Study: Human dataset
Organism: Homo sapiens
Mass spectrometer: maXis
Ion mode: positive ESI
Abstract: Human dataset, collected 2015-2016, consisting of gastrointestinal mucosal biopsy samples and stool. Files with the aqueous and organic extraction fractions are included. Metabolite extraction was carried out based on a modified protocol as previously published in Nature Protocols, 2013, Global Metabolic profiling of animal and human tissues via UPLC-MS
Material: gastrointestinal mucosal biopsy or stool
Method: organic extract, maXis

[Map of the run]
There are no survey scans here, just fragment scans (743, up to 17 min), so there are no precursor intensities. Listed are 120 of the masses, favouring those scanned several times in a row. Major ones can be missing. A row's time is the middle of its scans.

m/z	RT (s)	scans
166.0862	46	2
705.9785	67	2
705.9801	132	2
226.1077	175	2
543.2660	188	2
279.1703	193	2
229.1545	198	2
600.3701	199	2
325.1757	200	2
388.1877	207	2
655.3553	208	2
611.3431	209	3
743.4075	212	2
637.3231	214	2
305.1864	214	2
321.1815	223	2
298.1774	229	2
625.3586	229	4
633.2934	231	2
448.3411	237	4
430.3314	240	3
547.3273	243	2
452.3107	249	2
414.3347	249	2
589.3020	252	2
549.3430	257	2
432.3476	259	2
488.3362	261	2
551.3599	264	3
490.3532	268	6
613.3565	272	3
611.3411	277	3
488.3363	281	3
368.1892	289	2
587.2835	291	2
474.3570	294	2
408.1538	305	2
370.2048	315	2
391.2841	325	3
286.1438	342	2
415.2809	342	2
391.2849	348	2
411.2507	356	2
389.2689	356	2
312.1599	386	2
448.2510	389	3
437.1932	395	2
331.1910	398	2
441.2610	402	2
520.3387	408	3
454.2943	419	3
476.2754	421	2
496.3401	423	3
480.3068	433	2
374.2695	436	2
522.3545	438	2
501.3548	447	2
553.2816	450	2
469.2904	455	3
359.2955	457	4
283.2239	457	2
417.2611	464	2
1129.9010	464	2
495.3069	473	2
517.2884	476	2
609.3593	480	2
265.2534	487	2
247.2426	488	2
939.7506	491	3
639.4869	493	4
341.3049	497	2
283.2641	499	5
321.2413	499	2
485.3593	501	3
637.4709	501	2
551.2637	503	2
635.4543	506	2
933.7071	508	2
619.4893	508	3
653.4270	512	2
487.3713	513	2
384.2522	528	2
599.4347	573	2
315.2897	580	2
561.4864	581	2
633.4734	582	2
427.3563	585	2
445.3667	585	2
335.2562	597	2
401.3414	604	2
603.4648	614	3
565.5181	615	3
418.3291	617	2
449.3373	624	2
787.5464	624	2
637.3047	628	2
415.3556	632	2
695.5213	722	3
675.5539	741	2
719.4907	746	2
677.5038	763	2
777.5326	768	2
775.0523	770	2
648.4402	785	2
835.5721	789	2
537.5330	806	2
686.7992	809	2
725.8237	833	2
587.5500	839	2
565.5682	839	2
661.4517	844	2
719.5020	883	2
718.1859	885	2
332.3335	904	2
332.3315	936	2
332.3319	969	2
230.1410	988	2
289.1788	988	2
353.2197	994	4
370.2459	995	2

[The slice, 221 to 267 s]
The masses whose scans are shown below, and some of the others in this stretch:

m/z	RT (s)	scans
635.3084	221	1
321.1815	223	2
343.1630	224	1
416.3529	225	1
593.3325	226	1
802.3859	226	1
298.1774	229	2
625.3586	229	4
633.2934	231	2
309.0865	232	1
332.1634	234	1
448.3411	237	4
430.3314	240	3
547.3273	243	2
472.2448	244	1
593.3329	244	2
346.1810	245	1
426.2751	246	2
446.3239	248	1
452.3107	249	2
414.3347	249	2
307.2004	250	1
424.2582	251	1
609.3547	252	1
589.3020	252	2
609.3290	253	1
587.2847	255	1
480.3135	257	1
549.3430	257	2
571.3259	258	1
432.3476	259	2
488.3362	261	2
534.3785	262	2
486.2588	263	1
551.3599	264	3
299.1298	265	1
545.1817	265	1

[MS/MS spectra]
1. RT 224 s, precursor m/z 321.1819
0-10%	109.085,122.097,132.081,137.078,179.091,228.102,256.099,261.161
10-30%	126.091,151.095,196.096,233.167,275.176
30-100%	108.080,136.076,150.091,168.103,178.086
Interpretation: Ion C17H25N2O4+, likely [M+H]+ of C17H24N2O4; structure open. (p = 0.89).
Peak formulas, by exact mass:
  108.080 = C7H10N+
  122.097 = C8H12N+
  126.091 = C7H12NO+
  132.081 = C9H10N+
  136.076 = C8H10NO+
  150.091 = C9H12NO+
  168.103 = C9H14NO2+
  178.086 = C10H12NO2+
  196.096 = C10H14NO3+
  228.102 = C14H14NO2+
  261.161 = C15H21N2O2+ (C2H4O2 lost)
  275.176 = C16H23N2O2+ (CH2O2 lost)

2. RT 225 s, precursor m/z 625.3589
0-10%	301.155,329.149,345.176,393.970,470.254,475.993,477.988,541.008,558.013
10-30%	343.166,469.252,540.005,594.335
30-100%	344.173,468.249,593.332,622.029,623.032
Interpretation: Ion C34H49N4O7+, likely [M+H]+ of C34H48N4O7; structure open. (p = 0.93). Class: Tetrapyrroles and derivatives.
Peak formulas, by exact mass:
  301.155 = C17H21N2O3+
  329.149 = C18H21N2O4+
  344.173 = C22H22N3O+
  593.332 = C33H45N4O6+ (CH4O lost)

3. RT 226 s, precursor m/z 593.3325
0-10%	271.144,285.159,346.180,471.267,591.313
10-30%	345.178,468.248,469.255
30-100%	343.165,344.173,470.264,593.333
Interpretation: Ion C33H45N4O6+, likely [M+H]+ of C33H44N4O6; structure open. (p = 0.88).
Possible structures for C33H44N4O6 [M+H]+ (probability):
  CCC1=C(C)C(=O)NC1CC1=NC(=Cc2[nH]c(CC3NC(=O)C(CC)C3C)c(C)c2CCC(=O)O)C(CCC(=O)O)=C1C (in silico), p=0.12
  CCC=C(C)C(Cc1[nH]c(C=C2N=C(CC3NC(=O)C(C)=C3CC)C(C)=C2CCC(=O)O)c(CCC(=O)O)c1C)NC=O, p=0.04
  other, p=0.84
Peak formulas, by exact mass:
  344.173 = C22H22N3O+
  469.255 = C28H37O6+
  593.333 = C33H45N4O6+ (precursor)

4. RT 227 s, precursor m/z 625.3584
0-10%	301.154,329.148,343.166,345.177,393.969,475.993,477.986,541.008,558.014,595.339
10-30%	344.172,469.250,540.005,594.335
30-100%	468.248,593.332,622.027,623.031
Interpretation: The ion is C34H49N4O7+. This scan alone may not settle the call. Some main peaks are unassigned, so the spectrum may be mixed.

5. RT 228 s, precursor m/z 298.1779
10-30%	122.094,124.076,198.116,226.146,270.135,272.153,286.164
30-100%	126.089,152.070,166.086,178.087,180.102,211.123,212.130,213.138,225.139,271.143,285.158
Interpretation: Low-mass fragments fit 124.076 C7H10NO+.

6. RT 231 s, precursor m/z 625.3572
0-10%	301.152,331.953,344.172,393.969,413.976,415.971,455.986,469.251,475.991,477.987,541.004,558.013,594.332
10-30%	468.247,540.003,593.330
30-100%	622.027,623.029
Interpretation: The ion is C34H49N4O7+. This scan alone may not settle the call. Some main peaks are unassigned, so the spectrum may be mixed.

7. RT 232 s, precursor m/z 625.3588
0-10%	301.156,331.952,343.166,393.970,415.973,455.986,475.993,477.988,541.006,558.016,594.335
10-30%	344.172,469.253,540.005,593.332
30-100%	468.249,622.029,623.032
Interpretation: The ion is C34H49N4O7+. This scan alone may not settle the call. Some main peaks are unassigned, so the spectrum may be mixed.

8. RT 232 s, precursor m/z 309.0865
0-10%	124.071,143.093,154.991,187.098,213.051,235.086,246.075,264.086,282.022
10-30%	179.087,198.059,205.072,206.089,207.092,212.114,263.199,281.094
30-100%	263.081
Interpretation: Best ion formula, uncertain: C17H13N2O4+. (p = 0.79).
Possible structures for C17H12N2O4 [M+H]+ (probability):
  Flazin, O=C(O)c1cc2c([nH]c3ccccc32)c(-c2ccc(CO)o2)n1, p=0.46
  other, p=0.54
Peak formulas, by exact mass:
  235.086 = C15H11N2O+ (C2H2O3 lost)
  263.081 = C16H11N2O2+ (CH2O2 lost)

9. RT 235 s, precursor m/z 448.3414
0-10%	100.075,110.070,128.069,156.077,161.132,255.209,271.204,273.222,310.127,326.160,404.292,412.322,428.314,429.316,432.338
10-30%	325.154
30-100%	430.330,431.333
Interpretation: The ion is C27H46NO4+. (p = 1.00). Class: Steroids and steroid derivatives.
Peak formulas, by exact mass:
  128.069 = C6H10NO2+
  161.132 = C12H17+
  273.222 = C19H29O+
  430.330 = C27H44NO3+ (H2O lost)

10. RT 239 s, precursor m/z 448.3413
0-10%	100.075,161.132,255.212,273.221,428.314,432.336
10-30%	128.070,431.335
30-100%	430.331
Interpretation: The ion is C27H46NO4+. (p = 1.00).
Peak formulas, by exact mass:
  128.070 = C6H10NO2+
  161.132 = C12H17+
  273.221 = C19H29O+
  430.331 = C27H44NO3+ (H2O lost)

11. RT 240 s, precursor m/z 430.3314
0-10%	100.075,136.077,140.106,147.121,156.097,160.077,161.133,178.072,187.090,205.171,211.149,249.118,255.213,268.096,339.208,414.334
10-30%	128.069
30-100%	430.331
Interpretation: Best ion formula, uncertain: C27H44NO3+.

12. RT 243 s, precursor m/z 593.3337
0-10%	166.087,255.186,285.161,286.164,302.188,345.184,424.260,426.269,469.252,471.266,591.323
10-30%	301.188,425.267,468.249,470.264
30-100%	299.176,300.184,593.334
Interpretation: Ion C33H45N4O6+, likely [M+H]+ of C33H44N4O6; structure open. (p = 0.96). Class: Tetrapyrroles and derivatives.
Possible structures for C33H44N4O6 [M+H]+ (probability):
  Urobilinogen, CCC1=C(C)C(Cc2[nH]c(Cc3[nH]c(CC4NC(=O)C(C)=C4CC)c(C)c3CCC(=O)O)c(CCC(=O)O)c2C)NC1=O, p=0.49
  CCC=C(C)C(Cc1[nH]c(C=C2N=C(CC3NC(=O)C(C)=C3CC)C(C)=C2CCC(=O)O)c(CCC(=O)O)c1C)NC=O, p=0.04
  other, p=0.47
Peak formulas, by exact mass:
  255.186 = C17H23N2+
  285.161 = C22H21+
  345.184 = C24H25O2+
  593.334 = C33H45N4O6+ (precursor)

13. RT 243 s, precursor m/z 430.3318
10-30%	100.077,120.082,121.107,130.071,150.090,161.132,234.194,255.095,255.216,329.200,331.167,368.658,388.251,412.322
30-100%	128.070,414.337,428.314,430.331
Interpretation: Best ion formula, uncertain: C27H44NO3+.

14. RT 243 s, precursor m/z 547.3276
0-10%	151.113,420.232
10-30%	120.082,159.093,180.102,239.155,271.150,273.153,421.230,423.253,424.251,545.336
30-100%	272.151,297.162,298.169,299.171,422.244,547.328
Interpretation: Low-mass fragments fit 120.082 C8H10N+.

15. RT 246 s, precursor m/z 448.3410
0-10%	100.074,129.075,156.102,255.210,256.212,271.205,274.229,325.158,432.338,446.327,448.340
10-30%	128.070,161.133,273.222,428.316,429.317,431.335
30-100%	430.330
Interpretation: The ion is C27H46NO4+. (p = 1.00).
Peak formulas, by exact mass:
  128.070 = C6H10NO2+
  156.102 = C8H14NO2+
  161.133 = C12H17+
  255.210 = C19H27+
  271.205 = C19H27O+
  273.222 = C19H29O+
  430.330 = C27H44NO3+ (H2O lost)
  448.340 = C27H46NO4+ (precursor)

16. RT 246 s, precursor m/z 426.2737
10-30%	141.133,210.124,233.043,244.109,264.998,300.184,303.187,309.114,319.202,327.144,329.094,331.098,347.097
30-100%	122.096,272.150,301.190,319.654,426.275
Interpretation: Unassigned.

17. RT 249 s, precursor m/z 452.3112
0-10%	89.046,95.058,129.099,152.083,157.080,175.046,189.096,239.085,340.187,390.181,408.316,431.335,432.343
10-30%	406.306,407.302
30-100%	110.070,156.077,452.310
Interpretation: The ion is C24H42N3O5+. (p = 0.90).
Possible structures for C24H41N3O5 [M+H]+ (probability):
  O=C(O)CCCCCCCCCCCCCCCCC(=O)NC(Cc1cnc[nH]1)C(=O)O (in silico), p=0.11
  other, p=0.89
Peak formulas, by exact mass:
  110.070 = C5H8N3+
  156.077 = C6H10N3O2+
  239.085 = C19H11+
  340.187 = C16H26N3O5+
  406.306 = C23H40N3O3+ (CH2O2 lost)
  452.310 = C24H42N3O5+ (precursor)

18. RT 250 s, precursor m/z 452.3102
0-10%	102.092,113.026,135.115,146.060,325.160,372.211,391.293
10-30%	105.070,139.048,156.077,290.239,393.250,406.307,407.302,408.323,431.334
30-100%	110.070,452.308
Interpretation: Best ion formula, uncertain: C24H42N3O5+. This scan alone may not settle the call. (p = 0.88).
Peak formulas, by exact mass:
  102.092 = C5H12NO+
  105.070 = C8H9+
  110.070 = C5H8N3+
  146.060 = C9H8NO+
  156.077 = C6H10N3O2+
  391.293 = C23H39N2O3+ (CH3NO2 lost)
  406.307 = C23H40N3O3+ (CH2O2 lost)
  408.323 = C23H42N3O3+ (CO2 lost)
  452.308 = C24H42N3O5+ (precursor)

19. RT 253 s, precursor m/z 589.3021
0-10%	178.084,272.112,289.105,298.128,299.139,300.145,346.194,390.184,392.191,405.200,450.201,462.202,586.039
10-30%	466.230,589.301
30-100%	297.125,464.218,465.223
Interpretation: Ion C33H41N4O6+, likely [M+H]+ of C33H40N4O6; structure open. (p = 0.93). Class: Tetrapyrroles and derivatives.
Peak formulas, by exact mass:
  299.139 = C17H19N2O3+
  466.230 = C26H32N3O5+
  589.301 = C33H41N4O6+ (precursor)

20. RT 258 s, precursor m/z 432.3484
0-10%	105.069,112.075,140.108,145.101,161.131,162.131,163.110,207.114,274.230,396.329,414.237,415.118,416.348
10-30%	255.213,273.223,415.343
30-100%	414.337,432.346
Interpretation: Ion C27H46NO3+, likely [M+H]+ of C27H45NO3; structure open. (p = 0.94). Class: Steroids and steroid derivatives.
Possible structures for C27H45NO3 [M+H]+ (probability):
  CC1CNC2(OC3CC4C5CCC6CC(O)CCC6(C)C5CCC4(C)C3C2C)C(O)C1, p=0.09
  CC1CNC2C(C)C3C(CC4C5CCC6CC(O)CCC6(C)C5CCC43C)OC2(O)C1, p=0.04
  CC1CNC2(CC1O)OC1CC3C4CCC5CC(O)CCC5(C)C4CCC3(C)C1C2C, p=0.04
  other, p=0.83
Peak formulas, by exact mass:
  105.069 = C8H9+
  112.075 = C6H10NO+
  414.337 = C27H44NO2+ (H2O lost)
  432.346 = C27H46NO3+ (precursor)

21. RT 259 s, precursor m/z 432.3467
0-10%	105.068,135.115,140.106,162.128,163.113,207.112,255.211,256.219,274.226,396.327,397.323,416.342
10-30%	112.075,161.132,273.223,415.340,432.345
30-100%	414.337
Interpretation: Tentatively CC1CNC2C(C)C3C(CC4C5CCC6CC(O)CCC6(C)C5CCC43C)OC2(O)C1 or a related isomer (C27H45NO3, [M+H]+). (p = 0.51). Class: Steroids and steroid derivatives.
Possible structures for C27H45NO3 [M+H]+ (probability):
  CC1CNC2C(C)C3C(CC4C5CCC6CC(O)CCC6(C)C5CCC43C)OC2(O)C1, p=0.35
  CC1CNC2(CC1O)OC1CC3C4CCC5CC(O)CCC5(C)C4CCC3(C)C1C2C, p=0.06
  Peimine, CC1CCC2N(C1)CC1C3CC4C(CC(O)C5CC(O)CCC54C)C3CCC1C2(C)O, p=0.03
  other, p=0.56
Peak formulas, by exact mass:
  112.075 = C6H10NO+
  140.106 = C8H14NO+
  161.132 = C12H17+
  162.128 = C11H16N+
  255.211 = C19H27+
  414.337 = C27H44NO2+ (H2O lost)
  432.345 = C27H46NO3+ (precursor)

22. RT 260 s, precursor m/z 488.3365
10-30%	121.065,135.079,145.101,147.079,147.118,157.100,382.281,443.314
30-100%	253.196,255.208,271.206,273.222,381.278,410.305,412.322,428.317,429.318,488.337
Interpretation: Best ion formula, uncertain: C29H46NO5+. (p = 0.89).
Possible structures (probability):
  CC(=O)OC1CC2C3CC=C4CC(O)CCC4(C)C3CCC2(C)C1C(C)C(=O)CCC(C)C=NO as [M+H]+, p=0.08
  CC(=O)OC1CCC2(C)C(=CCC3C2CCC2(C)C3CC3OC4(OCC(C)CC4=O)C(C)C32)C1 as [M+NH4]+, p=0.04
  CC(=O)OC1CCC2(C)C(=CCC3C2CCC2(C)C3CC3OC4(CC(C)CO4)C(=O)C(C)C32)C1 as [M+NH4]+, p=0.04
  other, p=0.84
Peak formulas, by exact mass:
  121.065 = C8H9O+
  135.079 = C9H11O+
  145.101 = C11H13+
  147.079 = C10H11O+
  157.100 = C12H13+
  253.196 = C19H25+
  255.208 = C19H27+
  271.206 = C19H27O+
  273.222 = C19H29O+
  381.278 = C26H37O2+
  410.305 = C27H40NO2+ (C2H6O3 lost)
  412.322 = C27H42NO2+ (C2H4O3 lost)
  428.317 = C27H42NO3+ (C2H4O2 lost)
  443.314 = C28H43O4+ (CH3NO lost)
  488.337 = C29H46NO5+ (precursor)

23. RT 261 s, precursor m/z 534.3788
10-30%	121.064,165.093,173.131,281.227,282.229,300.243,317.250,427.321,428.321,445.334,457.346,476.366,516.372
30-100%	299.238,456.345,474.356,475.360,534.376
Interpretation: Ion C31H52NO6+, likely [M+H]+ of C31H51NO6; structure open. (p = 0.72).
Peak formulas, by exact mass:
  121.064 = C8H9O+
  173.131 = C13H17+
  281.227 = C21H29+
  299.238 = C21H31O+
  427.321 = C28H43O3+
  456.345 = C29H46NO3+ (C2H6O3 lost)
  474.356 = C29H48NO4+ (C2H4O2 lost)
  534.376 = C31H52NO6+ (precursor)

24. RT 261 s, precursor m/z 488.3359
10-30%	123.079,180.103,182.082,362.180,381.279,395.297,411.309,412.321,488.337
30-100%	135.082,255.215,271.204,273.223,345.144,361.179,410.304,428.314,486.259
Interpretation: Ion C29H46NO5+, likely [M+H]+ of C29H45NO5; structure open.

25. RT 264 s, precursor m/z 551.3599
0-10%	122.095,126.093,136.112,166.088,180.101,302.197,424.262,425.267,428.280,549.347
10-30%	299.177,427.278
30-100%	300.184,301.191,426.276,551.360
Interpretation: Best ion formula, uncertain: C32H47N4O4+. (p = 0.50).
Peak formulas, by exact mass:
  301.191 = C18H25N2O2+
  425.267 = C27H37O4+
  551.360 = C32H47N4O4+ (precursor)

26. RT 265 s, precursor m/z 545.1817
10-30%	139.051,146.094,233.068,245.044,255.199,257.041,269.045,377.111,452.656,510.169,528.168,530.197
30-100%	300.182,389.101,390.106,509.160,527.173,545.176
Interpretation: Precursor loses H2O to 527.173, 2 H2O to 509.160.

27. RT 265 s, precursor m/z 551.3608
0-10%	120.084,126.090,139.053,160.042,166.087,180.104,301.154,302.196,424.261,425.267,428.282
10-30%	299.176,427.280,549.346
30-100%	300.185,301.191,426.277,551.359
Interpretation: Best ion formula, uncertain: C32H47N4O4+. (p = 0.50).
Peak formulas, by exact mass:
  301.191 = C18H25N2O2+
  425.267 = C27H37O4+
  426.277 = C30H36NO+
  551.359 = C32H47N4O4+ (precursor)

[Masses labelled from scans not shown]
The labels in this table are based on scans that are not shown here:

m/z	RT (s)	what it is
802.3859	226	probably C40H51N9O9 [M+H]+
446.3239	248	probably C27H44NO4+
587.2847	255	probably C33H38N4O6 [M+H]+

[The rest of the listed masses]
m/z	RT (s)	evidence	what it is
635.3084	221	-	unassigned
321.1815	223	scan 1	probably C17H24N2O4 [M+H]+
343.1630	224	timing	probably [M+Na]+ of the molecule that gives 321.1815 (C17H24N2O4)
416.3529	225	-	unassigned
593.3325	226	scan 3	probably C33H44N4O6 [M+H]+
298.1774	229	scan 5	unassigned
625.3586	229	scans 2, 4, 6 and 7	probably C34H48N4O7 [M+H]+
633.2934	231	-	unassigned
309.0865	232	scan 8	tentatively C17H13N2O4+
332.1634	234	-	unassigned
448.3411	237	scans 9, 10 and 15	C27H46NO4+
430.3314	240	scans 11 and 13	tentatively C27H44NO3+
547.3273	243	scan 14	unassigned
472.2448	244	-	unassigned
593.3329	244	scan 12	probably C33H44N4O6 [M+H]+
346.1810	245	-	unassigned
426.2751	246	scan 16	unassigned
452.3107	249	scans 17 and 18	C24H42N3O5+
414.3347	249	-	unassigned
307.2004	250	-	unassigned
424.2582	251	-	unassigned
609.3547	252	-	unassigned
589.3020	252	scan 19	probably C33H40N4O6 [M+H]+
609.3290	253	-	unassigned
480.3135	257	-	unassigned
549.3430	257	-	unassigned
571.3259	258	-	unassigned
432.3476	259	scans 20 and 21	tentatively CC1CNC2C(C)C3C(CC4C5CCC6CC(O)CCC6(C)C5CCC43C)OC2(O)C1 or an isomer, C27H45NO3 [M+H]+
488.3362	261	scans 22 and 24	probably C29H45NO5 [M+H]+
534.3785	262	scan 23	probably C31H51NO6 [M+H]+
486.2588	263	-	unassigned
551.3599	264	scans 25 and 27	tentatively C32H47N4O4+
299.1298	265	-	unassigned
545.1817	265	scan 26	unassigned

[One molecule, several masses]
- At 223 s, 2 masses probably come from one molecule, C17H24N2O4: 321.1815 [M+H]+ and 343.1630 [M+Na]+.